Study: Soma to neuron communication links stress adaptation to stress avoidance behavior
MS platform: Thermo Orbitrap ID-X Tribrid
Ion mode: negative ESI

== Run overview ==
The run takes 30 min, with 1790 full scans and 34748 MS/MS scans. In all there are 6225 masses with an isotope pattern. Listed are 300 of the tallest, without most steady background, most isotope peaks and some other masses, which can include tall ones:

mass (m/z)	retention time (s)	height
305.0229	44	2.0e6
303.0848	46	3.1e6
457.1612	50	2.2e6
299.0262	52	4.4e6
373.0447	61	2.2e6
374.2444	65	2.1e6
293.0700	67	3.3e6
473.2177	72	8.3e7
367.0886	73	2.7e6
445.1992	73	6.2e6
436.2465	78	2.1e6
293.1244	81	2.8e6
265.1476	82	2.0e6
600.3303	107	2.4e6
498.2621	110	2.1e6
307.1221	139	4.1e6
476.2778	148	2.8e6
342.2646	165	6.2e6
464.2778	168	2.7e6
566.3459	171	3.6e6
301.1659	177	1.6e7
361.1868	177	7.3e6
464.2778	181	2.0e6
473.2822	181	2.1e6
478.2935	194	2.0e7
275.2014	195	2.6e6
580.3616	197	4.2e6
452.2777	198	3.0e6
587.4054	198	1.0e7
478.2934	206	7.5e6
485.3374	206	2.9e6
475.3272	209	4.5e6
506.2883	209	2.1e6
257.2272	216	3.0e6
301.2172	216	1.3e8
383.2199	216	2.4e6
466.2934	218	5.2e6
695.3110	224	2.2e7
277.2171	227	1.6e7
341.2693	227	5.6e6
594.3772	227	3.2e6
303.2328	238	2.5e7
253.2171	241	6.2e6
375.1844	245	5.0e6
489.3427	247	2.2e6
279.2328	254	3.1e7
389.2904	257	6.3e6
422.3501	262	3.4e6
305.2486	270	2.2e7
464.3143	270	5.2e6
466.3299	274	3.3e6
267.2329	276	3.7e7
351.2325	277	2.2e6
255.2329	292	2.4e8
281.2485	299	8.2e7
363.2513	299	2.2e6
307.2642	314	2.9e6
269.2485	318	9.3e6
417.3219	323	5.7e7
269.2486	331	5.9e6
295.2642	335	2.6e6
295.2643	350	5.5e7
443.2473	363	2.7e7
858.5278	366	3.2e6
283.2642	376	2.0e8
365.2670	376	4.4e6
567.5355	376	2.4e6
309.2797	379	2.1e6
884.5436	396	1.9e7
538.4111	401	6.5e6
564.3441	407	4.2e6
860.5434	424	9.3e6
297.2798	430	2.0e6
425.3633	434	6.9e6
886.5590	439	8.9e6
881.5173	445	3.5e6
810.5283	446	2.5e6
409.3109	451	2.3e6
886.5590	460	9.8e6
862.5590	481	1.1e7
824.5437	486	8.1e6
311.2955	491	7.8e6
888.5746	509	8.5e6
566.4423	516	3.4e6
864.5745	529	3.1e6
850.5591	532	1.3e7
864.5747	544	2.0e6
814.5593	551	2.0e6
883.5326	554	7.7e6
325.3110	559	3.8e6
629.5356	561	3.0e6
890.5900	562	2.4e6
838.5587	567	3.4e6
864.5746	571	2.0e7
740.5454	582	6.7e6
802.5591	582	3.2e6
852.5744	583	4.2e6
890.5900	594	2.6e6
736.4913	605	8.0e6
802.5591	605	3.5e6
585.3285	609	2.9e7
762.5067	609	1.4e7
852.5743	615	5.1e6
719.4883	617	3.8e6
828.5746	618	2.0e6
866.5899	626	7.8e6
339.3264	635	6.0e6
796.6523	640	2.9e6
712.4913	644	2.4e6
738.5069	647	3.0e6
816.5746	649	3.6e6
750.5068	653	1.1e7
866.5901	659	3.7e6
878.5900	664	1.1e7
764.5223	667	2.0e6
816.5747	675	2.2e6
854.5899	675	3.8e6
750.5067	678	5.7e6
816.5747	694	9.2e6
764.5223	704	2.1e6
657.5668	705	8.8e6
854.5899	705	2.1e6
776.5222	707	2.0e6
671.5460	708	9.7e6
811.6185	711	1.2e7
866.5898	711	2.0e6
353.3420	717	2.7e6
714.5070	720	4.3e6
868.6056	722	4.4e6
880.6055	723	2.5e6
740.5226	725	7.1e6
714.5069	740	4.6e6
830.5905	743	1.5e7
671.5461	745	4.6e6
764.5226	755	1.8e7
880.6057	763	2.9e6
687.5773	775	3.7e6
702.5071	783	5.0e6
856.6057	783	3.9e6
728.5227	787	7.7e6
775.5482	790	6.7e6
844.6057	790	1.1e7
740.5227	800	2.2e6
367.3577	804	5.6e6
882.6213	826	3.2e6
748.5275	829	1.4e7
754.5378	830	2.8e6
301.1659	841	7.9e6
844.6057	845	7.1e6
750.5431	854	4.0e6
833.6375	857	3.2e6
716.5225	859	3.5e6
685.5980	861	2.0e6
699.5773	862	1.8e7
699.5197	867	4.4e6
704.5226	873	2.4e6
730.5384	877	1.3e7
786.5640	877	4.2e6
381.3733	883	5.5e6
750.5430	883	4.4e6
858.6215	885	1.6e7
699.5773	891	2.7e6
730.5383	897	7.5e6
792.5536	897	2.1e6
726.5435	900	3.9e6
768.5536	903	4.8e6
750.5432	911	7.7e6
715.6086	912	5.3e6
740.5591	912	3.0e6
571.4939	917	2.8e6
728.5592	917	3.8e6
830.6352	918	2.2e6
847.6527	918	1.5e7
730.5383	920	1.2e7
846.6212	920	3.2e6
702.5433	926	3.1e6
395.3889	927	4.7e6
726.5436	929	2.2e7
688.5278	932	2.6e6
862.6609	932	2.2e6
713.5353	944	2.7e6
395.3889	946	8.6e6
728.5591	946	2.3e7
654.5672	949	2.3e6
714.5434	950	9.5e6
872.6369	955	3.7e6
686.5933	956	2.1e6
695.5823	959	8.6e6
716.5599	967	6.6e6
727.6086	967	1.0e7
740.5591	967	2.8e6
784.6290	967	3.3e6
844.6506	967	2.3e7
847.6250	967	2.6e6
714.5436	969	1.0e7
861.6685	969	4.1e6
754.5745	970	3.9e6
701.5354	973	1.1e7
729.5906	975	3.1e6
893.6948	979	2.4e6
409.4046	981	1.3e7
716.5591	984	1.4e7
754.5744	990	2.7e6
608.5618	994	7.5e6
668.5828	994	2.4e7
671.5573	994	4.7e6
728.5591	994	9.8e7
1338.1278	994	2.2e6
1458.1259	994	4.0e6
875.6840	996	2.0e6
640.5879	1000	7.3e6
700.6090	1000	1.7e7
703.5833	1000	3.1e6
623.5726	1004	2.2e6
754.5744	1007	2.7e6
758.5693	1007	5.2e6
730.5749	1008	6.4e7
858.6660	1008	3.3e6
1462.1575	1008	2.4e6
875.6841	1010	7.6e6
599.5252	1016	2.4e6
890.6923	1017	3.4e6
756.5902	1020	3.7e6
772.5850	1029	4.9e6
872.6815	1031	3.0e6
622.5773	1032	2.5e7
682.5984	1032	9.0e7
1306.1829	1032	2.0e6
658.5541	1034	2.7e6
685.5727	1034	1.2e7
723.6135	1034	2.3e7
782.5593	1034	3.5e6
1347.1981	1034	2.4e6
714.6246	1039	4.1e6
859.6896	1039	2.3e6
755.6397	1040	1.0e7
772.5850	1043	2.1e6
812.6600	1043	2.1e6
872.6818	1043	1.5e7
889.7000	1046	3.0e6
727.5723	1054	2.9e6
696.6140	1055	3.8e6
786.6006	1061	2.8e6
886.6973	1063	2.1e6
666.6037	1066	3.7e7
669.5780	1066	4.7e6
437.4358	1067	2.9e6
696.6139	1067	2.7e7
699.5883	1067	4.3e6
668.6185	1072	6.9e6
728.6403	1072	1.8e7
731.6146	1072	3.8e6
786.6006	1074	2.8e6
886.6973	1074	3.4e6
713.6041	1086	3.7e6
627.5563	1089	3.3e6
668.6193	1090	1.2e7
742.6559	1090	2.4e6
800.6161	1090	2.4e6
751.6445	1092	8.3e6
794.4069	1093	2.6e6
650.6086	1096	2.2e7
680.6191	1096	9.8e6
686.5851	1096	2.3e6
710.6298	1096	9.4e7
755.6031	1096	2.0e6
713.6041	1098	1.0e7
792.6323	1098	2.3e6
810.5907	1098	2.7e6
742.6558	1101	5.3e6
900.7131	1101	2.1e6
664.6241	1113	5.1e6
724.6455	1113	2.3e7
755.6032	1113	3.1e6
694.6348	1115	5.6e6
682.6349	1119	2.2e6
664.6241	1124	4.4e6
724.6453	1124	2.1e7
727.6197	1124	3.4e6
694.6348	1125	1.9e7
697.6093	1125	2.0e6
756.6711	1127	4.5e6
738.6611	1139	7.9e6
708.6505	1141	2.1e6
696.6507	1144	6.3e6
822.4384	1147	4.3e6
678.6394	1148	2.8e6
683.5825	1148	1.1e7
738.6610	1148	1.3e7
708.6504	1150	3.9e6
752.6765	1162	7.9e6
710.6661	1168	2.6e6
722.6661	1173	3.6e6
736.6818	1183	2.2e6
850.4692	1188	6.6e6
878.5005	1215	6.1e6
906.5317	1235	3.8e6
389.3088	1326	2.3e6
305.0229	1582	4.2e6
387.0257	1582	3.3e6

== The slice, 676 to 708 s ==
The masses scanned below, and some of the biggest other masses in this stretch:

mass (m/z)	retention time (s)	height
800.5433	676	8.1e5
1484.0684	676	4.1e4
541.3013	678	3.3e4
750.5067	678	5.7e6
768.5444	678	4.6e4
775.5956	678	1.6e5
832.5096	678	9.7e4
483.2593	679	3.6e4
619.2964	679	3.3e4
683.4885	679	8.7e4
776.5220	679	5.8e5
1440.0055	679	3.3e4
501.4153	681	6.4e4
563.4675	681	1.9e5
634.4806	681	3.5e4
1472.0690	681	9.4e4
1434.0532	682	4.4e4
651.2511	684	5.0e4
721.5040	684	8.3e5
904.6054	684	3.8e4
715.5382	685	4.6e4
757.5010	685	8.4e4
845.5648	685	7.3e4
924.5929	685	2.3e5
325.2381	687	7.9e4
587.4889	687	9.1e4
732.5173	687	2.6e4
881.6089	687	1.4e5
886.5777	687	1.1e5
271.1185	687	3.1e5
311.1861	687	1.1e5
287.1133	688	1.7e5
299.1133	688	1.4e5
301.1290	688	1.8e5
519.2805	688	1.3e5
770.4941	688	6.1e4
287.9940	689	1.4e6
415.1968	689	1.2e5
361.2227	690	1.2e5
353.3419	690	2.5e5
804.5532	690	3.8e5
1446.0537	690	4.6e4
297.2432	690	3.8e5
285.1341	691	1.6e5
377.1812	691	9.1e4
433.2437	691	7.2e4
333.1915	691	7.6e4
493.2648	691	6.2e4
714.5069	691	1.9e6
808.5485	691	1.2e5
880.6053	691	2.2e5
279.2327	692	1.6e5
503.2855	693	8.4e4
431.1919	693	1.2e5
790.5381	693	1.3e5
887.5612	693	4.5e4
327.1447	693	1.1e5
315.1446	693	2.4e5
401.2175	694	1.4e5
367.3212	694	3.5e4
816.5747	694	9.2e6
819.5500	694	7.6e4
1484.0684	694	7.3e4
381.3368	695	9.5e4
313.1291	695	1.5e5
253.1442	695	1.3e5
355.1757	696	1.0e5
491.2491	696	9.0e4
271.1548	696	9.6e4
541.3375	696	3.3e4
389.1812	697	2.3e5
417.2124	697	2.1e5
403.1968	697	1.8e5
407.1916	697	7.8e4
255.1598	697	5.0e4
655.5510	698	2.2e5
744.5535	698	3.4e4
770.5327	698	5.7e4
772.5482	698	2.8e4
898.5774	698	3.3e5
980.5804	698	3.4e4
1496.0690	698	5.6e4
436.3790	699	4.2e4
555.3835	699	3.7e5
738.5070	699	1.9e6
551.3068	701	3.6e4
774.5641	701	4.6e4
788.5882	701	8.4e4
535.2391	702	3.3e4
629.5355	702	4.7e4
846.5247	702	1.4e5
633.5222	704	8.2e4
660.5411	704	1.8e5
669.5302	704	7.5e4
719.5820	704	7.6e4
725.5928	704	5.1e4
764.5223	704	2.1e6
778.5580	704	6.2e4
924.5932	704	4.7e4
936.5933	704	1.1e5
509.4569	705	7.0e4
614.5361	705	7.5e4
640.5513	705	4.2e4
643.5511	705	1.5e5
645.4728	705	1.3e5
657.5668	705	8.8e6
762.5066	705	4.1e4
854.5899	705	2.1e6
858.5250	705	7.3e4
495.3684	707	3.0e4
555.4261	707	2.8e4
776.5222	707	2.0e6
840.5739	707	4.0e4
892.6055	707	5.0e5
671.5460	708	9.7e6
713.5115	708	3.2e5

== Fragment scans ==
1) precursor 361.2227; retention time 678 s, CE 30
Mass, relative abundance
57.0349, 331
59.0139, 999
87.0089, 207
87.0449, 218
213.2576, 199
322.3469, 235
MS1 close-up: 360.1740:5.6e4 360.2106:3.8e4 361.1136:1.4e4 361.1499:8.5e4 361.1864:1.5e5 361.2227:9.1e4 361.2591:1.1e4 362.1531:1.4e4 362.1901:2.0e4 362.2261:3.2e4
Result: Composition C18H33O7-; not identified further.
Peaks:
  87.0449 C4H7O2-
  87.0089 C3H3O3-
  59.0139 C2H3O2-
  57.0349 C3H5O-

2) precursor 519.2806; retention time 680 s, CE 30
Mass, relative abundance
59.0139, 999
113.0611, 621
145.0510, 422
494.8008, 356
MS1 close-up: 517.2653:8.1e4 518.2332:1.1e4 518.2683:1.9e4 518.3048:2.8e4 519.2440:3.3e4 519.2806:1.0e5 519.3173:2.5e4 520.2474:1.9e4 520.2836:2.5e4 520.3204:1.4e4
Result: Best ion formula, uncertain: C25H43O11-. This ion alone may not settle the call.
Peaks:
  145.0510 C6H9O4-
  113.0611 C6H9O2-
  59.0139 C2H3O2-

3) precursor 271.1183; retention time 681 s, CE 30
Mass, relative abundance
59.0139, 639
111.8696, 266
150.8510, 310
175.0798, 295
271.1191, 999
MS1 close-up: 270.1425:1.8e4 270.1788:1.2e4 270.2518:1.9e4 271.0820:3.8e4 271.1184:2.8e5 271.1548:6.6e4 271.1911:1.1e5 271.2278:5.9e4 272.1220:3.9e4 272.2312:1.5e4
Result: Best ion formula, uncertain: C13H19O6-.

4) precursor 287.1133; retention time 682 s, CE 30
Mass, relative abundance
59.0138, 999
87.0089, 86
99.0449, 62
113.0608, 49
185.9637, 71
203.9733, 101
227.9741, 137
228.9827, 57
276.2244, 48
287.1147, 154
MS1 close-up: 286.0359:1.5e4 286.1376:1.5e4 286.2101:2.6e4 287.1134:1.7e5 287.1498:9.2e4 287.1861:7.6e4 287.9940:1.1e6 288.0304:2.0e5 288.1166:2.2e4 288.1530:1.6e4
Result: Best ion formula, uncertain: C13H19O7-. The spectrum may be mixed.
Peaks:
  287.1147 C13H19O7- precursor
  113.0608 C6H9O2-
  99.0449 C5H7O2-
  87.0089 C3H3O3-
  59.0138 C2H3O2-

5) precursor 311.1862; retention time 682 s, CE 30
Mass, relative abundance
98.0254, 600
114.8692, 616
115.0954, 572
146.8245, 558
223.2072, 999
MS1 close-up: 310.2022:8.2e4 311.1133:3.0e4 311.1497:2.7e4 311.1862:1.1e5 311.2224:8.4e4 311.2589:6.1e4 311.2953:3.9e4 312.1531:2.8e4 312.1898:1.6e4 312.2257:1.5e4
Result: Best ion formula, uncertain: C17H27O5-. The spectrum may be mixed.

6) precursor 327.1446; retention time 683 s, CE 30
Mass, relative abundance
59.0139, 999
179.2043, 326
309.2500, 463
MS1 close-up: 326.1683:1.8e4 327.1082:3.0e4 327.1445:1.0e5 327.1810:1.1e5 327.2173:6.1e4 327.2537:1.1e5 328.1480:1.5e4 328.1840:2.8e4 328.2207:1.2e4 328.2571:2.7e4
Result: Best ion formula, uncertain: C16H23O7-. The spectrum may be mixed.
Peaks:
  59.0139 C2H3O2-

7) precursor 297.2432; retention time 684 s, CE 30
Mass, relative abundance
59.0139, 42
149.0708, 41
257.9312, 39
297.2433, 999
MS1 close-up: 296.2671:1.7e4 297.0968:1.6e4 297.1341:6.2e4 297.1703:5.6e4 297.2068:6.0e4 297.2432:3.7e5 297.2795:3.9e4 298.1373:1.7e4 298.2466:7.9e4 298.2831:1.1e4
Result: Composition C18H33O3-; not identified further.

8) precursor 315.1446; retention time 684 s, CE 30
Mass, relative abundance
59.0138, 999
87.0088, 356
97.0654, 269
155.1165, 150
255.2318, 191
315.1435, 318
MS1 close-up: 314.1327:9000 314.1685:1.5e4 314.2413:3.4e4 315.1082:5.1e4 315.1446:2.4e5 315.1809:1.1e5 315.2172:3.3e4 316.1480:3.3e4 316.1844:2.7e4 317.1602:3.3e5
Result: Best ion formula, uncertain: C15H23O7-. This scan alone may not settle the call.
Peaks:
  315.1435 C15H23O7- precursor
  97.0654 C6H9O-
  87.0088 C3H3O3-
  59.0138 C2H3O2-

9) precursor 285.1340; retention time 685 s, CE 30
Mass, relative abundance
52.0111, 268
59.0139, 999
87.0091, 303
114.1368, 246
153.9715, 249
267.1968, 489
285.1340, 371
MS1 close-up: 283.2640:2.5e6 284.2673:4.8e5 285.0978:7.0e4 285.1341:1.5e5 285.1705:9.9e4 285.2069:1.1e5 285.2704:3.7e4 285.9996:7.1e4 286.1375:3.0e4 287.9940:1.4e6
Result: Best ion formula, uncertain: C14H21O6-. This scan alone may not settle the call. The spectrum may be mixed.
Peaks:
  285.1340 C14H21O6- precursor
  87.0091 C3H3O3-
  59.0139 C2H3O2-

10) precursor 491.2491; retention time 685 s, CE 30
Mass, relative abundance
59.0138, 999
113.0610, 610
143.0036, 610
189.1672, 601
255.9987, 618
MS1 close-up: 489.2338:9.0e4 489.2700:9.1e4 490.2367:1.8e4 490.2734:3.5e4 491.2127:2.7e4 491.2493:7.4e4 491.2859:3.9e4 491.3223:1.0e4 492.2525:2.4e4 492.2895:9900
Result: Best ion formula, uncertain: C23H39O11-. This scan alone may not settle the call. Much of the strong signal is not assigned to this ion. The spectrum may be mixed.

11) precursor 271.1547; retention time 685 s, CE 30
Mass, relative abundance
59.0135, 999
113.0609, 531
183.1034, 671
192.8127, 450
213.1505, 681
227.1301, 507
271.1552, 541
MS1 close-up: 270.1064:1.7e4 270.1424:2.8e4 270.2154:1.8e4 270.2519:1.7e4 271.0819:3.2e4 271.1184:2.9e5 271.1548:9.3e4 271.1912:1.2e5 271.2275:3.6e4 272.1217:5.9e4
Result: Best ion formula, uncertain: C14H23O5-. This scan alone may not settle the call. The spectrum may be mixed.
Peaks:
  271.1552 C14H23O5- precursor
  183.1034 C10H15O3- (C4H8O2 lost)
  113.0609 C6H9O2-
  59.0135 C2H3O2-

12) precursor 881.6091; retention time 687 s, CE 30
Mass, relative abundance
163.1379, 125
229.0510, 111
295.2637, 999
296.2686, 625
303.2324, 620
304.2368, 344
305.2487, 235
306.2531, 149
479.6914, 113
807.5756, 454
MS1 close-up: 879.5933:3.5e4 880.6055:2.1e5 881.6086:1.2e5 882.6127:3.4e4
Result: Best ion formula, uncertain: C49H87NO10P-. What was isolated is the M+1 isotope of that ion.

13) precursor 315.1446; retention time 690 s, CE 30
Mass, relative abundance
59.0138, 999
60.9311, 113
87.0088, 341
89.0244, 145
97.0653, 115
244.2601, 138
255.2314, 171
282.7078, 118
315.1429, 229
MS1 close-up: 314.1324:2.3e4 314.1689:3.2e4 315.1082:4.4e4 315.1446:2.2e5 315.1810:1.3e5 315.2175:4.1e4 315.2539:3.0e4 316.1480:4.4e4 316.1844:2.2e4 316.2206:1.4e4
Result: Composition C15H23O7-; not identified further. This scan alone may not settle the call. The spectrum may be mixed.
Peaks:
  315.1429 C15H23O7- precursor
  97.0653 C6H9O-
  89.0244 C3H5O3-
  87.0088 C3H3O3-
  59.0138 C2H3O2-

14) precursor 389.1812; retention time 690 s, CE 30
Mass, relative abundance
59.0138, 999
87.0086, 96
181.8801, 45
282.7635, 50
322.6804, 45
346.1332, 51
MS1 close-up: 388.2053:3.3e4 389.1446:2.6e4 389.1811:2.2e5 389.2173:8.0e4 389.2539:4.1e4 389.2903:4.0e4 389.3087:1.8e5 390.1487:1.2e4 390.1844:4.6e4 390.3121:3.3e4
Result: Best ion formula, uncertain: C18H29O9-. The spectrum may be mixed.
Peaks:
  87.0086 C3H3O3-
  59.0138 C2H3O2-

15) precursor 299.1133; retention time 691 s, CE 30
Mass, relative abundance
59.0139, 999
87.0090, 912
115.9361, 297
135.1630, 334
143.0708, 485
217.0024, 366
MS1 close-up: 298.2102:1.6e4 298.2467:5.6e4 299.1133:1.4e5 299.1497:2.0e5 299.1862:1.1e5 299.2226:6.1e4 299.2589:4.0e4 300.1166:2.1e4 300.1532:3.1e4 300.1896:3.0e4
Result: Best ion formula, uncertain: C14H19O7-. The spectrum may be mixed.
Peaks:
  143.0708 C7H11O3-
  87.0090 C3H3O3-
  59.0139 C2H3O2-

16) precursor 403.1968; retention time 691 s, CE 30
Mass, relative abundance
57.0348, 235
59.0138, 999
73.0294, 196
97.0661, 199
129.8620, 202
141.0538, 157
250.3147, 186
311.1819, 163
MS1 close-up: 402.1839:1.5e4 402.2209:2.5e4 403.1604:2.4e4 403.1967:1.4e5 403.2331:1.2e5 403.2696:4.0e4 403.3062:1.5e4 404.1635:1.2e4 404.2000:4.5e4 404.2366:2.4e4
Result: Best ion formula, uncertain: C19H31O9-. The spectrum may be mixed.
Peaks:
  97.0661 C6H9O-
  73.0294 C3H5O2-
  59.0138 C2H3O2-
  57.0348 C3H5O-

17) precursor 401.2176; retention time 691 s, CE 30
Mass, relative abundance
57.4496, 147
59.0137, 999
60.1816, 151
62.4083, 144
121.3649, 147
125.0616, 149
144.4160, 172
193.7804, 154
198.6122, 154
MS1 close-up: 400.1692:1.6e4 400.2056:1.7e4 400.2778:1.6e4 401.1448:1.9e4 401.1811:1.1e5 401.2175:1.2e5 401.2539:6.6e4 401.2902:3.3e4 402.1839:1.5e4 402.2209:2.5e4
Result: Composition C20H33O8-; not identified further. The spectrum may be mixed.
Peaks:
  125.0616 C7H9O2-
  59.0137 C2H3O2-

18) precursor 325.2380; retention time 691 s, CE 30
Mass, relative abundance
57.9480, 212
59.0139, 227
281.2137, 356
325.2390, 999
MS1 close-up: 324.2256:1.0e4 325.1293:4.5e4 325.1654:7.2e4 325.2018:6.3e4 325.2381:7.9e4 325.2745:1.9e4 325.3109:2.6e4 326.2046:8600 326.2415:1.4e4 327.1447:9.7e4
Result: Best ion formula, uncertain: C19H33O4-. This scan alone may not settle the call. The spectrum may be mixed.

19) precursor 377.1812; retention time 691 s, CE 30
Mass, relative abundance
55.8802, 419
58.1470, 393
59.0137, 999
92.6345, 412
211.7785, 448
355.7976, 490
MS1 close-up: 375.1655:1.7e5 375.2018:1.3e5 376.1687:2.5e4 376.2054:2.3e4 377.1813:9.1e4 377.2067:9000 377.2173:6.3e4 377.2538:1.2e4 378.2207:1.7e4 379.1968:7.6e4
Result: Best ion formula, uncertain: C17H29O9-. Much of the strong signal is not assigned to this ion.

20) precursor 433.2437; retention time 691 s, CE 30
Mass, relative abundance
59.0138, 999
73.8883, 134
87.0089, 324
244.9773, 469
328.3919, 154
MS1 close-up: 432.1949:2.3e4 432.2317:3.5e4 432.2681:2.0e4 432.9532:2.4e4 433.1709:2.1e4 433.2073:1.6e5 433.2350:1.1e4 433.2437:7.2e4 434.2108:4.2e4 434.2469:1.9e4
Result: Best ion formula, uncertain: C21H37O9-. This scan alone may not settle the call. The spectrum may be mixed.
Peaks:
  87.0089 C3H3O3-
  59.0138 C2H3O2-

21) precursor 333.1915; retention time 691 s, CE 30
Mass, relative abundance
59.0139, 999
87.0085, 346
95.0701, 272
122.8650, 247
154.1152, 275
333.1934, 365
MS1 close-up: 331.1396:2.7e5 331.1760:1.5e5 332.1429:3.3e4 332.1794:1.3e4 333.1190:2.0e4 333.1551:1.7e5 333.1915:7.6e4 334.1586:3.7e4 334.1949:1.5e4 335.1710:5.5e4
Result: Best ion formula, uncertain: C16H29O7-. The spectrum may be mixed.
Peaks:
  333.1934 C16H29O7- precursor
  87.0085 C3H3O3-
  59.0139 C2H3O2-

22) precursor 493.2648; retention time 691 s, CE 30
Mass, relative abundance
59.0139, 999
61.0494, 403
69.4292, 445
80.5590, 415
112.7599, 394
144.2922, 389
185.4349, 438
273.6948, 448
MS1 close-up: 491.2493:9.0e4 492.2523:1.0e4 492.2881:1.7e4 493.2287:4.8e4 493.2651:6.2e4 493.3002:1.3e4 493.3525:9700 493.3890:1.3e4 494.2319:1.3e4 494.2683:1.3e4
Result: Best ion formula, uncertain: C23H41O11-. This ion alone may not settle the call. Much of the strong signal is not assigned to this ion. The spectrum may be mixed.

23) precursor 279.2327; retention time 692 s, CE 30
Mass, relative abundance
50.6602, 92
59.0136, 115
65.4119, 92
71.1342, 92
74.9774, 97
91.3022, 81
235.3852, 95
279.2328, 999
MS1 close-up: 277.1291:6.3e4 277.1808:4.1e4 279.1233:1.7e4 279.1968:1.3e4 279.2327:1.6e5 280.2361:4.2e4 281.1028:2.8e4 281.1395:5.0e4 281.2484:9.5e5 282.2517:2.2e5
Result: Best ion formula, uncertain: C18H31O2-. This scan alone may not settle the call.

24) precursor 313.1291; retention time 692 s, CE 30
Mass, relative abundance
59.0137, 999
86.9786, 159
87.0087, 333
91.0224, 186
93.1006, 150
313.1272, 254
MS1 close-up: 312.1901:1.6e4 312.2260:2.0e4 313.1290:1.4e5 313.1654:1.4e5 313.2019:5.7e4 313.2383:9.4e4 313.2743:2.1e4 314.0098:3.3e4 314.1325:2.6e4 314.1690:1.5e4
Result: Best ion formula, uncertain: C15H21O7-. This scan alone may not settle the call. The spectrum may be mixed.
Peaks:
  313.1272 C15H21O7- precursor
  87.0087 C3H3O3-
  59.0137 C2H3O2-

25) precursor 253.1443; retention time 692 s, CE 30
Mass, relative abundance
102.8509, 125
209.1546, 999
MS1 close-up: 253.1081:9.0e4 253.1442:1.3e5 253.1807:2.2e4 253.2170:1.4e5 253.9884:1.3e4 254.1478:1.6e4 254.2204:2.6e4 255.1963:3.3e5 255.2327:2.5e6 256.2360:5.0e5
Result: Ion C14H21O4-, likely [M-H]- of C14H22O4; structure open. This scan alone may not settle the call. The spectrum may be mixed.
Peaks:
  209.1546 C13H21O2- (CO2 lost)
Ranked candidates for C14H22O4 [M-H]-:
  C=C1C(=O)OC(CCCCCCCC)C1C(=O)O 23%
  4-methyl-2-octyl-5-oxo-2H-furan-3-carboxylic acid, CCCCCCCCC1OC(=O)C(C)=C1C(=O)O 3%
  none of these 74%

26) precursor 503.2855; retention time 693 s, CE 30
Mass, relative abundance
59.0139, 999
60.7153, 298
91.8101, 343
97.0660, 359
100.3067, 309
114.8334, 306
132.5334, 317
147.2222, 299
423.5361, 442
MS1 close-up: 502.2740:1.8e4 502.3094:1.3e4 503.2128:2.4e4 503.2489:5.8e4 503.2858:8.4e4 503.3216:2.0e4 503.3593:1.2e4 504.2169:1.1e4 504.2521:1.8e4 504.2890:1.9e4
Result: Best ion formula, uncertain: C25H43O10-. This ion alone may not settle the call. Much of the strong signal is not assigned to this ion. The spectrum may be mixed.

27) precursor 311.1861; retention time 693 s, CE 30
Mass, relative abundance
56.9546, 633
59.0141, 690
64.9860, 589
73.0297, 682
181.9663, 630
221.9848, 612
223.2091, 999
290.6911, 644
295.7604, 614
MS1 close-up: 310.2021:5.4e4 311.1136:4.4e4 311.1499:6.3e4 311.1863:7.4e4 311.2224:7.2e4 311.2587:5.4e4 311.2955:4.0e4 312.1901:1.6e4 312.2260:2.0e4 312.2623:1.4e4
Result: Best ion formula, uncertain: C17H27O5-. This scan alone may not settle the call. The spectrum may be mixed.

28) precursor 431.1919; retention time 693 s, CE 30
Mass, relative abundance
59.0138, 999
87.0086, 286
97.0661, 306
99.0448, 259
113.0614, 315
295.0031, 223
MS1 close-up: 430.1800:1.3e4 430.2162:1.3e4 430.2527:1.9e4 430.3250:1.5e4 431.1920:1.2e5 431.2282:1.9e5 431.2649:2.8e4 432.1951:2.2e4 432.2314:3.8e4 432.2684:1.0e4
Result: Best ion formula, uncertain: C20H31O10-. The spectrum may be mixed.
Peaks:
  113.0614 C6H9O2-
  99.0448 C5H7O2-
  97.0661 C6H9O-
  87.0086 C3H3O3-
  59.0138 C2H3O2-

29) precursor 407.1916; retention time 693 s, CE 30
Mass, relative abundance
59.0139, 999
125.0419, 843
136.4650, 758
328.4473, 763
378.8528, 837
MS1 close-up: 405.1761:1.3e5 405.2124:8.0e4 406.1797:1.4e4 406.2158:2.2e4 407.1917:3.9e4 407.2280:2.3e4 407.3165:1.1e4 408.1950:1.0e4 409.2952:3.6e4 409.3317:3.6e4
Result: Best ion formula, uncertain: C18H31O10-. This ion alone may not settle the call. Much of the strong signal is not assigned to this ion.

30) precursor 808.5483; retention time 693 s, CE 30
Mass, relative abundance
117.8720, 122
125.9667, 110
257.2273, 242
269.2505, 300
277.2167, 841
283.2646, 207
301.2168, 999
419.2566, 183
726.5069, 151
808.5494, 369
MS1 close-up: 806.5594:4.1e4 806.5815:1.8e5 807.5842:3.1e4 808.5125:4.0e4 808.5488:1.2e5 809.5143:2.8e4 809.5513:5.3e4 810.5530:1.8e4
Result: Best ion formula, uncertain: C45H79NO9P-. Likely class: Glycerophospholipids.
Peaks:
  808.5494 C45H79NO9P- precursor
  726.5069 C40H73NO8P- (C5H6O lost)
  419.2566 C21H40O6P-
  301.2168 C20H29O2-
  283.2646 C18H35O2-
  277.2167 C18H29O2-
  257.2273 C19H29-

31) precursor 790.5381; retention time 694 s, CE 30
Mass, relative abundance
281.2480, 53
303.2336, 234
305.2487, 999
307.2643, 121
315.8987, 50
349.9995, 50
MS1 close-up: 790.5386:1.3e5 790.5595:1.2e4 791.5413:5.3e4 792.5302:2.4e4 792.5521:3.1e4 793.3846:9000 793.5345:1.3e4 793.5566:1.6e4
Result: Ion C45H77NO8P-, likely [M-H]- of C45H78NO8P; structure open. Likely class: Glycerophospholipids.
Peaks:
  307.2643 C20H35O2-
  305.2487 C20H33O2-
  303.2336 C20H31O2-
  281.2480 C18H33O2-

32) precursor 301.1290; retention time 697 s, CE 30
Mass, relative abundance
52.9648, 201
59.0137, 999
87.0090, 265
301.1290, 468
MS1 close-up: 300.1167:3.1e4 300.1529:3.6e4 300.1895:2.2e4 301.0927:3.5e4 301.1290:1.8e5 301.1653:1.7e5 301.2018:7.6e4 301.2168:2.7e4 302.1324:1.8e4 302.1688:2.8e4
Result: Best ion formula, uncertain: C14H21O7-. The spectrum may be mixed.
Peaks:
  301.1290 C14H21O7- precursor
  87.0090 C3H3O3-
  59.0137 C2H3O2-

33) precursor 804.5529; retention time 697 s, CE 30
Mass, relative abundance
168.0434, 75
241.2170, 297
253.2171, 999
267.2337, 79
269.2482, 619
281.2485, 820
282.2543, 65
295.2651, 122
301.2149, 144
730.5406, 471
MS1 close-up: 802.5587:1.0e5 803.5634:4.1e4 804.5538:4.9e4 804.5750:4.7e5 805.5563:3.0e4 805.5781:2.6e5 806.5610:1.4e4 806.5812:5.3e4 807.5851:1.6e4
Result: Likely the lipid PC 38:6 (C46H80NO8P, [M-H]-). The spectrum may be mixed.
Peaks:
  281.2485 C18H33O2-
  269.2482 C17H33O2-
  267.2337 C17H31O2-
  253.2171 C16H29O2-
  241.2170 C15H29O2-
  168.0434 C4H11NO4P-

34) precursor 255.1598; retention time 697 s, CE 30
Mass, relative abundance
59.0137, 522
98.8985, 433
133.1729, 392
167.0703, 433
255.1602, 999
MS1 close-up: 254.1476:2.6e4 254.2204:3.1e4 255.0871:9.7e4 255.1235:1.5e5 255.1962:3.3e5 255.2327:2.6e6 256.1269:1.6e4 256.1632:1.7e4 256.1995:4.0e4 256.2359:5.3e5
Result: Best ion formula, uncertain: C14H23O4-. The spectrum may be mixed.

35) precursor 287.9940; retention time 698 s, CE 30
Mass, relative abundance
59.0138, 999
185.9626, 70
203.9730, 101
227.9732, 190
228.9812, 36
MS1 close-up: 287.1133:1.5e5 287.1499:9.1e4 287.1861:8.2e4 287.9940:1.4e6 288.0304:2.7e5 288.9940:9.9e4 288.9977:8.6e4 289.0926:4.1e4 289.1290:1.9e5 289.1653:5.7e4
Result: Mass differences fit C2H4O2 to 227.9732. Ranked ion formulas (unconfirmed): C8H8N3O5P2- 0.68; C6H11NO8PS- 0.25. Top candidate: [M-H]- of C8H9N3O5P2. Under C8H8N3O5P2-: peaks explained: 227.9732 C6H4N3O3P2-, 203.9730 C4H4N3O3P2-, 59.0138 C2H3O2-.

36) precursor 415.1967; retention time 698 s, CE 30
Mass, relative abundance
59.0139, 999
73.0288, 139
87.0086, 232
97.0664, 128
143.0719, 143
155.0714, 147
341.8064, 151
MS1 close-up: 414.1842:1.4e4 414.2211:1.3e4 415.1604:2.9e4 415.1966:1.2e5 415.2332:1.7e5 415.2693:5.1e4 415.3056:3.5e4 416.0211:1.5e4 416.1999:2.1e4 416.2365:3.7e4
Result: Best ion formula, uncertain: C20H31O9-. The spectrum may be mixed.
Peaks:
  155.0714 C8H11O3-
  143.0719 C7H11O3-
  97.0664 C6H9O-
  87.0086 C3H3O3-
  73.0288 C3H5O2-
  59.0139 C2H3O2-

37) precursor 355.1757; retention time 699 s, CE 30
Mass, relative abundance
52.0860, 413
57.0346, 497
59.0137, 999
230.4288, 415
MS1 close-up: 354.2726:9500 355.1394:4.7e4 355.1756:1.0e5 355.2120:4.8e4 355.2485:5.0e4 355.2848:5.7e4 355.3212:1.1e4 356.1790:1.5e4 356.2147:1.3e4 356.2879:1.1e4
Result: Composition C18H27O7-; not identified further. This ion alone may not settle the call. The spectrum may be mixed.
Peaks:
  59.0137 C2H3O2-
  57.0346 C3H5O-

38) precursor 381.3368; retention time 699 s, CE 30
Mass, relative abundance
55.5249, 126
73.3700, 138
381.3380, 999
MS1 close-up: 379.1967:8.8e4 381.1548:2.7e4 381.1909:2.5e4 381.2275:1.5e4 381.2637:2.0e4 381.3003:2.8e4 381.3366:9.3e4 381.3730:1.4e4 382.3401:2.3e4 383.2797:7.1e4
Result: Best ion formula, uncertain: C24H45O3-. This scan alone may not settle the call. The spectrum may be mixed.

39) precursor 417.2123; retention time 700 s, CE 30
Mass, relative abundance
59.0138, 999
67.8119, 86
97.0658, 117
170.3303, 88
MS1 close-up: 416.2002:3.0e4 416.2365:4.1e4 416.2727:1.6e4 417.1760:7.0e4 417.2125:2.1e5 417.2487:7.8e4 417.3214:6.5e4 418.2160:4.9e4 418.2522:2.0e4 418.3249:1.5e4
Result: Composition C20H33O9-; not identified further. This scan alone may not settle the call. The spectrum may be mixed.
Peaks:
  97.0658 C6H9O-
  59.0138 C2H3O2-

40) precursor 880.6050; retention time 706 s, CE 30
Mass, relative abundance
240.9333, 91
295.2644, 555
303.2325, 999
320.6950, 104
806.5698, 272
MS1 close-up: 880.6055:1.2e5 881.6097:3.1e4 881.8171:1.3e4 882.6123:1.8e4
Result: Fragments are those of a phosphatidylcholine. Mass fits PC 19:1_20:4, C47H84NO8P, as [M+CH3COO]-.
Peaks:
  806.5698 C46H81NO8P- (C3H6O2 lost)
  303.2325 C20H31O2-
  295.2644 C19H35O2-

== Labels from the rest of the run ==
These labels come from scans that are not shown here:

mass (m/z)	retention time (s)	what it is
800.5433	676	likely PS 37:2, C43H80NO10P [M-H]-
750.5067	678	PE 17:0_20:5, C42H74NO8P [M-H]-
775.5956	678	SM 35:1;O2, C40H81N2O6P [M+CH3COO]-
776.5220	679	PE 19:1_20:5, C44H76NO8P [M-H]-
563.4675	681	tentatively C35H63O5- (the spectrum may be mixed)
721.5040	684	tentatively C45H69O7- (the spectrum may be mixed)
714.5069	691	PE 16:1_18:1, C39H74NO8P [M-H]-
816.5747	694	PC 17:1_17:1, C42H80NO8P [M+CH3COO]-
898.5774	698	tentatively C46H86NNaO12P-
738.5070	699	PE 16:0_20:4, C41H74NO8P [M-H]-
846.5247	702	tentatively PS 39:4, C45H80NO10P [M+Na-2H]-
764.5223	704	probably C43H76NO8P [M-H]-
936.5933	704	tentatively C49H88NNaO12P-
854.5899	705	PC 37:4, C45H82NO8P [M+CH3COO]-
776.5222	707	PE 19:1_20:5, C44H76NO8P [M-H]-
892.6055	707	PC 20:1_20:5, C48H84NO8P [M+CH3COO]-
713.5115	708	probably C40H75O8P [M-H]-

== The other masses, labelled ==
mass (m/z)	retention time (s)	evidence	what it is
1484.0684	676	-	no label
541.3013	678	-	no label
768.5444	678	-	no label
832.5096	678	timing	probably [M-H+CH3COONa]- of the molecule that gives 750.5067 (PE 17:0_20:5)
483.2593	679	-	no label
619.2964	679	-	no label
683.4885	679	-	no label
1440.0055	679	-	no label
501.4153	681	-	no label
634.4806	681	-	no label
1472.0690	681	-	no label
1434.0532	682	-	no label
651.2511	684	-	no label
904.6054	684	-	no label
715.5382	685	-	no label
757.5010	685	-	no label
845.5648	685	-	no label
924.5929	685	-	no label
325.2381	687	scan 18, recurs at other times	tentatively C19H33O4- (the spectrum may be mixed) (perhaps background, or a peak's tail)
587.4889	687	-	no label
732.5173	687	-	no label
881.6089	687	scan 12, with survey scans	probably an isotope peak of 880.6053
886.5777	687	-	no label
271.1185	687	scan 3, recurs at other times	tentatively C13H19O6- (perhaps background, or a peak's tail)
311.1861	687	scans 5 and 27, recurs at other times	tentatively C17H27O5- (the spectrum may be mixed) (perhaps background, or a peak's tail)
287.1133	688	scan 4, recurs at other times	tentatively C13H19O7- (the spectrum may be mixed) (perhaps background, or a peak's tail)
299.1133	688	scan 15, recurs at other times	tentatively C14H19O7- (the spectrum may be mixed) (perhaps background, or a peak's tail)
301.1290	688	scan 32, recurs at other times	tentatively C14H21O7- (the spectrum may be mixed) (perhaps background, or a peak's tail)
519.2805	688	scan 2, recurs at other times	tentatively C25H43O11- (perhaps background, or a peak's tail)
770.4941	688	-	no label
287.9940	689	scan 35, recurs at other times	no label (perhaps background, or a peak's tail)
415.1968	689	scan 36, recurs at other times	tentatively C20H31O9- (the spectrum may be mixed) (perhaps background, or a peak's tail)
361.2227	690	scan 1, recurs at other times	C18H33O7- (perhaps background, or a peak's tail)
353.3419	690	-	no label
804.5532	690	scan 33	likely PC 38:6, C46H80NO8P [M-H]- (the spectrum may be mixed)
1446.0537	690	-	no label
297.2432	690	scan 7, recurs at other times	probably C18H33O3- (perhaps background, or a peak's tail)
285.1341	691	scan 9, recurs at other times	tentatively C14H21O6- (the spectrum may be mixed) (perhaps background, or a peak's tail)
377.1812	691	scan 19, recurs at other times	tentatively C17H29O9- (the spectrum may be mixed) (perhaps background, or a peak's tail)
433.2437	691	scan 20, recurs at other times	tentatively C21H37O9- (the spectrum may be mixed) (perhaps background, or a peak's tail)
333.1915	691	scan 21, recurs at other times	tentatively C16H29O7- (the spectrum may be mixed) (perhaps background, or a peak's tail)
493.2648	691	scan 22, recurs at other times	tentatively C23H41O11- (the spectrum may be mixed) (perhaps background, or a peak's tail)
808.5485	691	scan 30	tentatively C45H79NO9P-
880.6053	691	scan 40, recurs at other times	PC 19:1_20:4, C47H84NO8P [M+CH3COO]- (perhaps background, or a peak's tail)
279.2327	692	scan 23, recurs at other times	tentatively C18H31O2- (perhaps background, or a peak's tail)
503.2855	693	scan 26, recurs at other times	tentatively C25H43O10- (the spectrum may be mixed) (perhaps background, or a peak's tail)
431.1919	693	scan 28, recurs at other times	tentatively C20H31O10- (the spectrum may be mixed) (perhaps background, or a peak's tail)
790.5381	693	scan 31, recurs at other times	probably C45H78NO8P [M-H]- (perhaps background, or a peak's tail)
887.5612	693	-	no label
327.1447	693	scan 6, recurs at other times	tentatively C16H23O7- (the spectrum may be mixed) (perhaps background, or a peak's tail)
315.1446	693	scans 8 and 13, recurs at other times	tentatively C15H23O7- (perhaps background, or a peak's tail)
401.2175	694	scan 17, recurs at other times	C20H33O8- (the spectrum may be mixed) (perhaps background, or a peak's tail)
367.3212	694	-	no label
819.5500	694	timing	probably [M+NO3]- of the molecule that gives 816.5747 (PC 17:1_17:1)
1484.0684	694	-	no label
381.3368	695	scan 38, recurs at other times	tentatively C24H45O3- (the spectrum may be mixed) (perhaps background, or a peak's tail)
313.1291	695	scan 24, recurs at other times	tentatively C15H21O7- (the spectrum may be mixed) (perhaps background, or a peak's tail)
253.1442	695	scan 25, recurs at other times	probably C14H22O4 [M-H]- (the spectrum may be mixed) (perhaps background, or a peak's tail)
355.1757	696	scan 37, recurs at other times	probably C18H27O7- (the spectrum may be mixed) (perhaps background, or a peak's tail)
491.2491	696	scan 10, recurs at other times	tentatively C23H39O11- (the spectrum may be mixed) (perhaps background, or a peak's tail)
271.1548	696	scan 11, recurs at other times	tentatively C14H23O5- (the spectrum may be mixed) (perhaps background, or a peak's tail)
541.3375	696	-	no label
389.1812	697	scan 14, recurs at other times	tentatively C18H29O9- (the spectrum may be mixed) (perhaps background, or a peak's tail)
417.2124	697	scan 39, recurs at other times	probably C20H33O9- (the spectrum may be mixed) (perhaps background, or a peak's tail)
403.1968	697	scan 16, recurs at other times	tentatively C19H31O9- (the spectrum may be mixed) (perhaps background, or a peak's tail)
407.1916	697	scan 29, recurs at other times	tentatively C18H31O10- (the spectrum may be mixed) (perhaps background, or a peak's tail)
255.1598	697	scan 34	tentatively C14H23O4- (the spectrum may be mixed)
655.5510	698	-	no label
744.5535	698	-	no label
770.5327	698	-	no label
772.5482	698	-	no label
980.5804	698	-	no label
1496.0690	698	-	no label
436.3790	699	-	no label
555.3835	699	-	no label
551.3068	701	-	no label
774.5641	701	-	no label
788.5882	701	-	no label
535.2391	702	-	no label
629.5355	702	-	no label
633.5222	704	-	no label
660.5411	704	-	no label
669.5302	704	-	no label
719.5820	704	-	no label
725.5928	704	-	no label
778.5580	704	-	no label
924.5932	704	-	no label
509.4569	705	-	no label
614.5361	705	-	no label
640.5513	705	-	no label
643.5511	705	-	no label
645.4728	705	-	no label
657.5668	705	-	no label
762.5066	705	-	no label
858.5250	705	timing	probably [M-H+CH3COONa]- of the molecule that gives 776.5222 (PE 19:1_20:5)
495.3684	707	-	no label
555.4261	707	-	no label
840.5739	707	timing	probably [M+HCOO]- of the molecule that gives 854.5899 (PC 37:4)
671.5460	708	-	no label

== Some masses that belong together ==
- At 678 s, 2 masses probably come from one molecule, PE 17:0_20:5 (C42H74NO8P): 750.5067 [M-H]- and 832.5096 [M-H+CH3COONa]-.
- At 694 s, 2 masses probably come from one molecule, PC 17:1_17:1 (C42H80NO8P): 816.5747 [M+CH3COO]- and 819.5500 [M+NO3]-.
- At 705 s, 2 masses probably come from one molecule, PC 37:4 (C45H82NO8P): 854.5899 [M+CH3COO]- and 840.5739 [M+HCOO]-.
- At 707 s, 2 masses probably come from one molecule, PE 19:1_20:5 (C44H76NO8P): 776.5222 [M-H]- and 858.5250 [M-H+CH3COONa]-.